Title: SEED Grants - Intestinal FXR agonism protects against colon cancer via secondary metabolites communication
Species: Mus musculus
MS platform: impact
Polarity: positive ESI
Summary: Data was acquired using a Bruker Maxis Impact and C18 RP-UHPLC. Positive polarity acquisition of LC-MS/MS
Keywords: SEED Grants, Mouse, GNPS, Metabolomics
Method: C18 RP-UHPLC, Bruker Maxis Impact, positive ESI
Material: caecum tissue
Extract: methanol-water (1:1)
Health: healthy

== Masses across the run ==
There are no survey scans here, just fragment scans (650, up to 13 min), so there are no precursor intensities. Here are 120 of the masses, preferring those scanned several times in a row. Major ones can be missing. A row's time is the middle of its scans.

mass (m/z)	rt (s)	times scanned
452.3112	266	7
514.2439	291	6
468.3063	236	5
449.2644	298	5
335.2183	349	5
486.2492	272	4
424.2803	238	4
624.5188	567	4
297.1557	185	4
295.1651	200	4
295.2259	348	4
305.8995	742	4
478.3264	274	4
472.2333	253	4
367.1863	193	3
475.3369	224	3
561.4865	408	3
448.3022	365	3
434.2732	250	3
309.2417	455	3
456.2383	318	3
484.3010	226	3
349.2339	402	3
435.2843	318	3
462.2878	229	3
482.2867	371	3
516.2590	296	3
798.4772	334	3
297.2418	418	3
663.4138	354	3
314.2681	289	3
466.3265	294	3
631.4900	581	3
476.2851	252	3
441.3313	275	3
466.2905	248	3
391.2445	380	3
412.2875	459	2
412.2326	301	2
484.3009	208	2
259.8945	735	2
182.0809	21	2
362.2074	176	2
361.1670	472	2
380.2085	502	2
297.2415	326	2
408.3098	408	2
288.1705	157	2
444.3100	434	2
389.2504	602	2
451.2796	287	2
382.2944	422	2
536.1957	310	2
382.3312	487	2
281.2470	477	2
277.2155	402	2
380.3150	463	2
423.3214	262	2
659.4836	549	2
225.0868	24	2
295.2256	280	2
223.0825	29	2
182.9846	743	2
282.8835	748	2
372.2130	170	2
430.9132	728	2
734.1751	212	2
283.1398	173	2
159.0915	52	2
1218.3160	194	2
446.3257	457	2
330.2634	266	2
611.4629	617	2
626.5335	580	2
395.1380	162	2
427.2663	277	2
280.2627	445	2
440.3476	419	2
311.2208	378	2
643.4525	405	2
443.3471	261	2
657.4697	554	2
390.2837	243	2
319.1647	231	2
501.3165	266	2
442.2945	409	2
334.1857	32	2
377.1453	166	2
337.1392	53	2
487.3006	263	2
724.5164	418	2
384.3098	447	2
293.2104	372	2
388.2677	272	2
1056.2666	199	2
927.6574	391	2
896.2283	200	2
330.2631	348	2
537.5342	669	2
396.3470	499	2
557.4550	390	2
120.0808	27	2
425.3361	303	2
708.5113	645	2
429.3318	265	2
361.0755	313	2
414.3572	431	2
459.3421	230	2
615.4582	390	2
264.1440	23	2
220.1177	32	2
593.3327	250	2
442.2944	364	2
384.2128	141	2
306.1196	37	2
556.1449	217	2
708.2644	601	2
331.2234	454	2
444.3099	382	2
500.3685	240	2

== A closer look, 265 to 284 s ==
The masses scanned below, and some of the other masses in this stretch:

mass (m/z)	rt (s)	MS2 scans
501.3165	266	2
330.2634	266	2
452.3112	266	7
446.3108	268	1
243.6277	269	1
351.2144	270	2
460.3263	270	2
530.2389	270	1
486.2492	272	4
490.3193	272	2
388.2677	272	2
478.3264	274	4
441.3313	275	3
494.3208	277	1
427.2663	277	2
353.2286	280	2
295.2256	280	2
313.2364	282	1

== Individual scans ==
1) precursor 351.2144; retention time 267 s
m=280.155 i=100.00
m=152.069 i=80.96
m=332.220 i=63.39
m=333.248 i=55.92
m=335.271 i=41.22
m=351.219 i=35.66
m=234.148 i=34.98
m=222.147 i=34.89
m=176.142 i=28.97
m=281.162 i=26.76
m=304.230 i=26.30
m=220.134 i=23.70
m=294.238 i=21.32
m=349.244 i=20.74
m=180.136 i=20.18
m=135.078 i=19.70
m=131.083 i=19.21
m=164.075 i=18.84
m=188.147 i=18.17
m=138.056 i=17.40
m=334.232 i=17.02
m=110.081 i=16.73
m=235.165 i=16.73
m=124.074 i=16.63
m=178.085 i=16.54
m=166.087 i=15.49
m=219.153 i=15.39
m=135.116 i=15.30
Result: Unassigned.

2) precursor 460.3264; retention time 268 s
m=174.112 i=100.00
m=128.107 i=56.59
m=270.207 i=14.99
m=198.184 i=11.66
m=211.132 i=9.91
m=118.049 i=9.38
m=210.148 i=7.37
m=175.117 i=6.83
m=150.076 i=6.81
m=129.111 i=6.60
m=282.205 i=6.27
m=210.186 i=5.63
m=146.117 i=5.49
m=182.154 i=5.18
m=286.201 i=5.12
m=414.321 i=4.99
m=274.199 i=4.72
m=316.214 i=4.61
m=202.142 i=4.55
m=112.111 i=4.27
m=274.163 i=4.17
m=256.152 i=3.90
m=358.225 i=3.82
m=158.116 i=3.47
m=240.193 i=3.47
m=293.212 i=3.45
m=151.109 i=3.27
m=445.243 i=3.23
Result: Best ion formula, uncertain: C24H46NO7+. (p = 0.66).
Assigned peaks: m/z 112.111 C7H14N+ | m/z 118.049 C4H8NO3+ | m/z 128.107 C7H14NO+ | m/z 146.117 C7H16NO2+ | m/z 150.076 C5H12NO4+ | m/z 174.112 C8H16NO3+ | m/z 182.154 C11H20NO+ | m/z 198.184 C12H24NO+ | m/z 211.132 C12H19O3+ | m/z 270.207 C15H28NO3+ loss of C9H18O4 | m/z 282.205 C16H28NO3+ loss of C8H18O4 | m/z 286.201 C15H28NO4+ loss of C9H18O3 | m/z 414.321 C23H44NO5+ loss of CH2O2

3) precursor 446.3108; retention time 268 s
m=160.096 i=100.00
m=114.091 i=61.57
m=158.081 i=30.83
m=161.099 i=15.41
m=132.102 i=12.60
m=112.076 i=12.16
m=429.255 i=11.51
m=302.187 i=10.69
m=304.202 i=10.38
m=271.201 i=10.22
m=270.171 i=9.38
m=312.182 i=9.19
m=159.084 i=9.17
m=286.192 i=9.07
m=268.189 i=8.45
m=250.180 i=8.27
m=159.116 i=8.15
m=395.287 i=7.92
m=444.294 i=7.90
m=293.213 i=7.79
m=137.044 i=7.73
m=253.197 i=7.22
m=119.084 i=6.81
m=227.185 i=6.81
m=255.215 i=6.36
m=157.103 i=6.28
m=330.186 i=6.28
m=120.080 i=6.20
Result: Small ions: 159.116 C12H15+, 158.081 C7H12NO3+, 132.102 C6H14NO2+, 112.076 C6H10NO+.

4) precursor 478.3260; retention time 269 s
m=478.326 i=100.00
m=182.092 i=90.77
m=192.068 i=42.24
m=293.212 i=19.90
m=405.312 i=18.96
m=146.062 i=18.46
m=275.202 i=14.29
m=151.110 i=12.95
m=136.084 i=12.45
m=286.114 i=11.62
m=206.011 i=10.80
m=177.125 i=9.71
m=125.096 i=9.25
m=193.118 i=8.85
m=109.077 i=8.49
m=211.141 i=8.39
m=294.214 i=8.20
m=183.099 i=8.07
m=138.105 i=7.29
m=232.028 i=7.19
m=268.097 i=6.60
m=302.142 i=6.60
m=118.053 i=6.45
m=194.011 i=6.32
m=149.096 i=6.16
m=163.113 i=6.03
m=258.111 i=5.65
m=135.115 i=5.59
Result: Best ion formula, uncertain: C26H44N3O5+. A better scan would help confirm this. (p = 0.74).
Assigned peaks: m/z 109.077 C6H9N2+ | m/z 125.096 C8H13O+ | m/z 149.096 C10H13O+ | m/z 151.110 C8H13N3+• | m/z 177.125 C10H15N3+• | m/z 182.092 C8H12N3O2+ | m/z 192.068 C13H8N2+• | m/z 193.118 C7H17N2O4+ | m/z 293.212 C18H29O3+ loss of C8H15N3O2 | m/z 405.312 C24H41N2O3+ loss of C2H3NO2 | m/z 478.326 C26H44N3O5+ precursor

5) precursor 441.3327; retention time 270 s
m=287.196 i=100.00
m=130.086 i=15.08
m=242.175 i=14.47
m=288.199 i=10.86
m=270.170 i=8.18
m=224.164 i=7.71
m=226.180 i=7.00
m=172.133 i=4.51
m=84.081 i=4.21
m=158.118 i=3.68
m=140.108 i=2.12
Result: Candidate ion formulas, none certain: C24H45N2O5+ 0.29. Small ions: 130.086 C6H12NO2+.

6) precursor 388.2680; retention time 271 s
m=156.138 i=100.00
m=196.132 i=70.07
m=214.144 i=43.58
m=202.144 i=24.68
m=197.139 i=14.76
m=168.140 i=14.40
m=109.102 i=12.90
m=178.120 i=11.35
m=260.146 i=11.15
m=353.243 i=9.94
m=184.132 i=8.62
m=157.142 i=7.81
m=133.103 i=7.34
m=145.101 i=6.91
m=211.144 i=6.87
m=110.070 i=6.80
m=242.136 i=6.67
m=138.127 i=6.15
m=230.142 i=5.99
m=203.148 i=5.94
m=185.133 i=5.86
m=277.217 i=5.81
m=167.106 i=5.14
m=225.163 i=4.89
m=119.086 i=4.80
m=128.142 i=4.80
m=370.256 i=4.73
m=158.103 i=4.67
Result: Best ion formula, uncertain: C20H38NO6+. (p = 0.71).
Assigned peaks: m/z 109.102 C8H13+ | m/z 119.086 C9H11+ | m/z 138.127 C9H16N+ | m/z 145.101 C11H13+ | m/z 156.138 C9H18NO+ | m/z 167.106 C10H15O2+ | m/z 185.133 C14H17+ | m/z 196.132 C11H18NO2+ loss of C9H20O4 | m/z 202.144 C10H20NO3+ loss of C10H18O3 | m/z 214.144 C11H20NO3+ loss of C9H18O3 | m/z 225.163 C17H21+ | m/z 277.217 C18H29O2+

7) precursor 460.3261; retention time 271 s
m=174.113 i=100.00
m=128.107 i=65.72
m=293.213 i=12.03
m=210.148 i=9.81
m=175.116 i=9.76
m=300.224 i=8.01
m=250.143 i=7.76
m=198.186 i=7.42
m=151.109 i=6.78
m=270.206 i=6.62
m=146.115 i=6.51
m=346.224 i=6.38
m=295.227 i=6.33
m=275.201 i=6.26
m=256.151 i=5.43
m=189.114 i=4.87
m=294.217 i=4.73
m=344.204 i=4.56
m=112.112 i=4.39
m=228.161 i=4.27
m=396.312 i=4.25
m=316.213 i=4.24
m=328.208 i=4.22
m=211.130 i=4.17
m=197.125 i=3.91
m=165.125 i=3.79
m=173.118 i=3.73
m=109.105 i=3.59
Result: Best ion formula, uncertain: C24H46NO7+. (p = 0.66).
Assigned peaks: m/z 112.112 C7H14N+ | m/z 128.107 C7H14NO+ | m/z 174.113 C8H16NO3+ | m/z 210.148 C12H20NO2+ | m/z 250.143 C14H20NO3+ | m/z 270.206 C15H28NO3+ loss of C9H18O4 | m/z 295.227 C18H31O3+ loss of C6H15NO4

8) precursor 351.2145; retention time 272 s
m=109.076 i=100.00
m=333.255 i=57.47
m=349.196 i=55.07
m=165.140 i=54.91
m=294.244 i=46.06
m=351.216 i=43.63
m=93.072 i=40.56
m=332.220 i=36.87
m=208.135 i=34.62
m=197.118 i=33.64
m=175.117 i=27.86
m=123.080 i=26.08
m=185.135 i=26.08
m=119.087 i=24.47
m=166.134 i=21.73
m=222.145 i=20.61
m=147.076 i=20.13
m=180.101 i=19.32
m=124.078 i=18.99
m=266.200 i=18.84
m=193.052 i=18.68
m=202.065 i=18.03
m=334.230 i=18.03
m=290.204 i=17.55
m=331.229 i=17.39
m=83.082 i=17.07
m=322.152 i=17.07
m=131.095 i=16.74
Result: Small ions: 166.134 C9H16N3+, 147.076 C5H11N2O3+, 109.076 C6H9N2+.

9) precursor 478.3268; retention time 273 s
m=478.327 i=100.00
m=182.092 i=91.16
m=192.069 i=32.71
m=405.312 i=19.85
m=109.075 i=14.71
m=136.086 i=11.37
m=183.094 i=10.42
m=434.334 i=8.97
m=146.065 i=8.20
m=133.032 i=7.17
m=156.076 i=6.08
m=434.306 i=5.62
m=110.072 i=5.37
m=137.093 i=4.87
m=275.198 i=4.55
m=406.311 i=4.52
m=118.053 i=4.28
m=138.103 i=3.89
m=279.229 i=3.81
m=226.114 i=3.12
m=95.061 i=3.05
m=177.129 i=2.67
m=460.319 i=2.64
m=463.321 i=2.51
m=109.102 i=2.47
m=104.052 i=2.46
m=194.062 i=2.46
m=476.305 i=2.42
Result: Best ion formula, uncertain: C26H44N3O5+. (p = 0.76).
Assigned peaks: m/z 109.075 C6H9N2+ | m/z 110.072 C5H8N3+ | m/z 137.093 C4H13N2O3+ | m/z 138.103 C7H12N3+ | m/z 156.076 C6H10N3O2+ | m/z 182.092 C8H12N3O2+ | m/z 405.312 C24H41N2O3+ loss of C2H3NO2 | m/z 478.327 C26H44N3O5+ precursor

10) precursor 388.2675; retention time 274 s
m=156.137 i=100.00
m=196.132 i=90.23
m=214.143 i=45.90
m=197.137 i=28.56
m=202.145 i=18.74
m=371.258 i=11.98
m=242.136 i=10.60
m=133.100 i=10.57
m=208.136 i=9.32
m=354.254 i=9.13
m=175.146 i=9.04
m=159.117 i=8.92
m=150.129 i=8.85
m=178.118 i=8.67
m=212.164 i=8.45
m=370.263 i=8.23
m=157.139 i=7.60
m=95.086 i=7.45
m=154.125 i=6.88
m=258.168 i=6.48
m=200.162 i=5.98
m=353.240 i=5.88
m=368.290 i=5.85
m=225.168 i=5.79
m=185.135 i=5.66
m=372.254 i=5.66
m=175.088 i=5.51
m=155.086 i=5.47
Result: Best ion formula, uncertain: C20H38NO6+. A better scan would help confirm this.

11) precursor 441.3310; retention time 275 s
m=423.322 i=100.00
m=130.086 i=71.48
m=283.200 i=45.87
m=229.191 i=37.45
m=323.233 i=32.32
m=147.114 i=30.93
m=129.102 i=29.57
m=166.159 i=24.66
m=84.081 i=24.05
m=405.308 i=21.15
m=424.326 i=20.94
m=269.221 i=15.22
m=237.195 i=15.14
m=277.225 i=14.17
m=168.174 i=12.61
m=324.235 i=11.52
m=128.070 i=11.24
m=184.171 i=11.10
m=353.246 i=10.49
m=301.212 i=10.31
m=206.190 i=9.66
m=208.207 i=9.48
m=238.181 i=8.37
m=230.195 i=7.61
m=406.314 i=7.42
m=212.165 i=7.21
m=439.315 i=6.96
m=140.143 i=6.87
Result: Best ion formula, uncertain: C24H45N2O5+. (p = 0.69).
Assigned peaks: m/z 84.081 C5H10N+ | m/z 128.070 C6H10NO2+ | m/z 129.102 C6H13N2O+ | m/z 130.086 C6H12NO2+ | m/z 140.143 C9H18N+ | m/z 166.159 C11H20N+ | m/z 168.174 C11H22N+ | m/z 206.190 C14H24N+ | m/z 208.207 C14H26N+ | m/z 212.165 C12H22NO2+ | m/z 229.191 C12H25N2O2+ | m/z 238.181 C14H24NO2+ | m/z 269.221 C15H29N2O2+ loss of C9H16O3 | m/z 283.200 C15H27N2O3+ loss of C9H18O2 | m/z 301.212 C15H29N2O4+ loss of C9H16O | m/z 323.233 C18H31N2O3+ loss of C6H14O2 | m/z 423.322 C24H43N2O4+ loss of H2O

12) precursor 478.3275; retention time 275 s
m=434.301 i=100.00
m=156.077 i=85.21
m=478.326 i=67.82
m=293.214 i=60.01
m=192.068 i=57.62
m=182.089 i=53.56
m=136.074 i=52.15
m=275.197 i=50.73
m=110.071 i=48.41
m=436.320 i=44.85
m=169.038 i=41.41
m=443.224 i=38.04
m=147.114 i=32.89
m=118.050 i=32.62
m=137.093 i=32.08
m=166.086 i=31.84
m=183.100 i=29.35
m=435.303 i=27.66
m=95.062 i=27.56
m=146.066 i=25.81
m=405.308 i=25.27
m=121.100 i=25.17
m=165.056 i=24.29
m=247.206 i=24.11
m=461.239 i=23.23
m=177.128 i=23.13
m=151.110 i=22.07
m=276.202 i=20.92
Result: Best ion formula, uncertain: C26H44N3O5+. A better scan would help confirm this.

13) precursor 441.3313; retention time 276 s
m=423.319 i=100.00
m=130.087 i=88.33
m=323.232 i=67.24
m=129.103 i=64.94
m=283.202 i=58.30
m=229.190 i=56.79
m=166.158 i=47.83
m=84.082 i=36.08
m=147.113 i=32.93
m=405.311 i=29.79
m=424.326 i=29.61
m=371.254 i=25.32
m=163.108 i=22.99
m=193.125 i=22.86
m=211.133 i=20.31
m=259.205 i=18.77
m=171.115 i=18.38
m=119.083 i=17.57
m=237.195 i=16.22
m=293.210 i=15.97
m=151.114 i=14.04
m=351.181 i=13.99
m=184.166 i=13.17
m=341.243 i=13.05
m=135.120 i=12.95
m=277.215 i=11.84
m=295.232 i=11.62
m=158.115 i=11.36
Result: Best ion formula, uncertain: C24H45N2O5+. (p = 0.69).
Assigned peaks: m/z 84.082 C5H10N+ | m/z 129.103 C6H13N2O+ | m/z 130.087 C6H12NO2+ | m/z 147.113 C6H15N2O2+ | m/z 163.108 C6H15N2O3+ | m/z 166.158 C11H20N+ | m/z 211.133 C12H19O3+ | m/z 277.215 C18H29O2+ loss of C6H16N2O3 | m/z 283.202 C15H27N2O3+ loss of C9H18O2 | m/z 293.210 C18H29O3+ loss of C6H16N2O2 | m/z 323.232 C18H31N2O3+ loss of C6H14O2 | m/z 341.243 C18H33N2O4+ loss of C6H12O | m/z 371.254 C19H35N2O5+ loss of C5H10 | m/z 405.311 C24H41N2O3+ loss of 2 H2O

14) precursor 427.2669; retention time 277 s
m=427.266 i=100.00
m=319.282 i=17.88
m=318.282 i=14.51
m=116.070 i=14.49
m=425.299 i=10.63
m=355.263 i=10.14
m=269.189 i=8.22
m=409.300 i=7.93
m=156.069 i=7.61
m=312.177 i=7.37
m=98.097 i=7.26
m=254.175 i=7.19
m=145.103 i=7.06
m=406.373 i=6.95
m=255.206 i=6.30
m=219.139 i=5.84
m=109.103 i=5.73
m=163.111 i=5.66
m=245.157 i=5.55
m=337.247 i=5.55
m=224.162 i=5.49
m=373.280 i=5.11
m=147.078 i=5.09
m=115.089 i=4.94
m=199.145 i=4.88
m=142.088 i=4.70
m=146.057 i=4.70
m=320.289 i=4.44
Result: Small ions: 116.070 C5H10NO2+.

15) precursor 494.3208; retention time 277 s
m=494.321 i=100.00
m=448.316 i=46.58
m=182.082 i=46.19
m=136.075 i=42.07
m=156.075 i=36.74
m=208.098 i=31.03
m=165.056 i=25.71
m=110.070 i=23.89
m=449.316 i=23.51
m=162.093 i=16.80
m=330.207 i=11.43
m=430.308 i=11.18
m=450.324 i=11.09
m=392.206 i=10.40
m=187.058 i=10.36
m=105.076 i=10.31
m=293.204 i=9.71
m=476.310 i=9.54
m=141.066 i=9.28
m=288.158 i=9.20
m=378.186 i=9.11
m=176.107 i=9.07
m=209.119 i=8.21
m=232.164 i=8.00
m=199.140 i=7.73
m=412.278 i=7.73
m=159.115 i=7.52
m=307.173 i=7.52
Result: Losses from the precursor: H2O to 476.310, CH2O2 to 448.316. Small ions: 141.066 C6H9N2O2+.

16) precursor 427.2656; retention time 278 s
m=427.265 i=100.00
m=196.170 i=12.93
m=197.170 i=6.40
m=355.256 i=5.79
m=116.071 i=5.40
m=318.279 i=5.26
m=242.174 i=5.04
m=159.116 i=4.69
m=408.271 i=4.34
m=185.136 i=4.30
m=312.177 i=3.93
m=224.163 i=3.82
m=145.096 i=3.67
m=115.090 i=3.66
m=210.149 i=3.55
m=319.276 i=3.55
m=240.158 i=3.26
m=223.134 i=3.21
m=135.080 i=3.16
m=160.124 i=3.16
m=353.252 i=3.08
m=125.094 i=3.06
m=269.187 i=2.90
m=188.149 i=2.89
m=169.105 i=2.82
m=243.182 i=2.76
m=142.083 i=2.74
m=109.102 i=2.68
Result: Small ions: 159.116 C12H15+, 145.096 C6H13N2O2+.

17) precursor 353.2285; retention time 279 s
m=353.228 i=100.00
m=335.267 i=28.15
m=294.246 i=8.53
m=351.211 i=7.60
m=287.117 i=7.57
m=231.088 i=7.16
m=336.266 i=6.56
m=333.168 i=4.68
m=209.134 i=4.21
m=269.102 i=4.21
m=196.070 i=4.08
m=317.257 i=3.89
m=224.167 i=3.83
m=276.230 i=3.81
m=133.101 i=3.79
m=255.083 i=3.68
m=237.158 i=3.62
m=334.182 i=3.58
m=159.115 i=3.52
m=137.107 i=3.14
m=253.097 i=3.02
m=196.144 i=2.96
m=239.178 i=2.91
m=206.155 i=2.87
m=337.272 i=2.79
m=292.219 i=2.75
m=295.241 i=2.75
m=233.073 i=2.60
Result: Best ion formula, uncertain: C18H34NaO5+. A better scan would help confirm this.

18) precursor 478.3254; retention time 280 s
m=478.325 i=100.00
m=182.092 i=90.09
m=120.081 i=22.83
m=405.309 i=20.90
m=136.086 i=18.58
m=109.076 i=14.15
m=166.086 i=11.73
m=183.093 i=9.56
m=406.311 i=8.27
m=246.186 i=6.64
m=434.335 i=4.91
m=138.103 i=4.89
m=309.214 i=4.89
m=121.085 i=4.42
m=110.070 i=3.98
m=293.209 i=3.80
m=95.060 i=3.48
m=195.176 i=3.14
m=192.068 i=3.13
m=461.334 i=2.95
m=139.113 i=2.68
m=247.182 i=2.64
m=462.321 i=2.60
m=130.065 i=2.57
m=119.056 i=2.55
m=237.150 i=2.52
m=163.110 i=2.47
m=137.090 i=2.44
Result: Best ion formula, uncertain: C26H44N3O5+. A better scan would help confirm this. (p = 0.68).
Assigned peaks: m/z 109.076 C6H9N2+ | m/z 120.081 C8H10N+ | m/z 138.103 C7H12N3+ | m/z 166.086 C9H12NO2+ | m/z 182.092 C8H12N3O2+ | m/z 478.325 C26H44N3O5+ precursor

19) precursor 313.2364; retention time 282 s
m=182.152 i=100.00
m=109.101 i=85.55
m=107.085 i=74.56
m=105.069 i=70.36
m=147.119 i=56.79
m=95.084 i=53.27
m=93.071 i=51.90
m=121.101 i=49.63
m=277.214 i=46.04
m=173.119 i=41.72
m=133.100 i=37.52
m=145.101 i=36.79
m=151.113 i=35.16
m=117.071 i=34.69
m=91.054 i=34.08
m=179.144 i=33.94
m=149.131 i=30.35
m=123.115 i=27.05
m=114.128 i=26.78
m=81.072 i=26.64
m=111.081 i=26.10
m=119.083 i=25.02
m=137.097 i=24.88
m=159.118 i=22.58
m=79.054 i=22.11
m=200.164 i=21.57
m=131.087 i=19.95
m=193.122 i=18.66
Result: Likely formula C18H32O4 ([M+H]+, ion C18H33O4+).

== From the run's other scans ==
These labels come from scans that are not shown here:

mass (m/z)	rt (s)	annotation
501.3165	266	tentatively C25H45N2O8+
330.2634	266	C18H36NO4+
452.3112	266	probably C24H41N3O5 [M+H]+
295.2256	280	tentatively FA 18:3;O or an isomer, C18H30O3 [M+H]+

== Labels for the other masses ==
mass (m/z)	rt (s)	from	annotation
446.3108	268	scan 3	unlabelled
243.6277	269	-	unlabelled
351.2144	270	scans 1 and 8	unlabelled
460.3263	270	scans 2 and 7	tentatively C24H46NO7+
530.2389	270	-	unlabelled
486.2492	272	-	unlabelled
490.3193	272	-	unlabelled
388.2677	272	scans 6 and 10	tentatively C20H38NO6+
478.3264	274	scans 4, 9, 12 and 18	tentatively C26H44N3O5+
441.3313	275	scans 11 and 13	tentatively C24H45N2O5+
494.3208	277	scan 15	unlabelled
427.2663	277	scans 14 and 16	unlabelled
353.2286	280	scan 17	tentatively C18H34NaO5+
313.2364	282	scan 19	probably C18H32O4 [M+H]+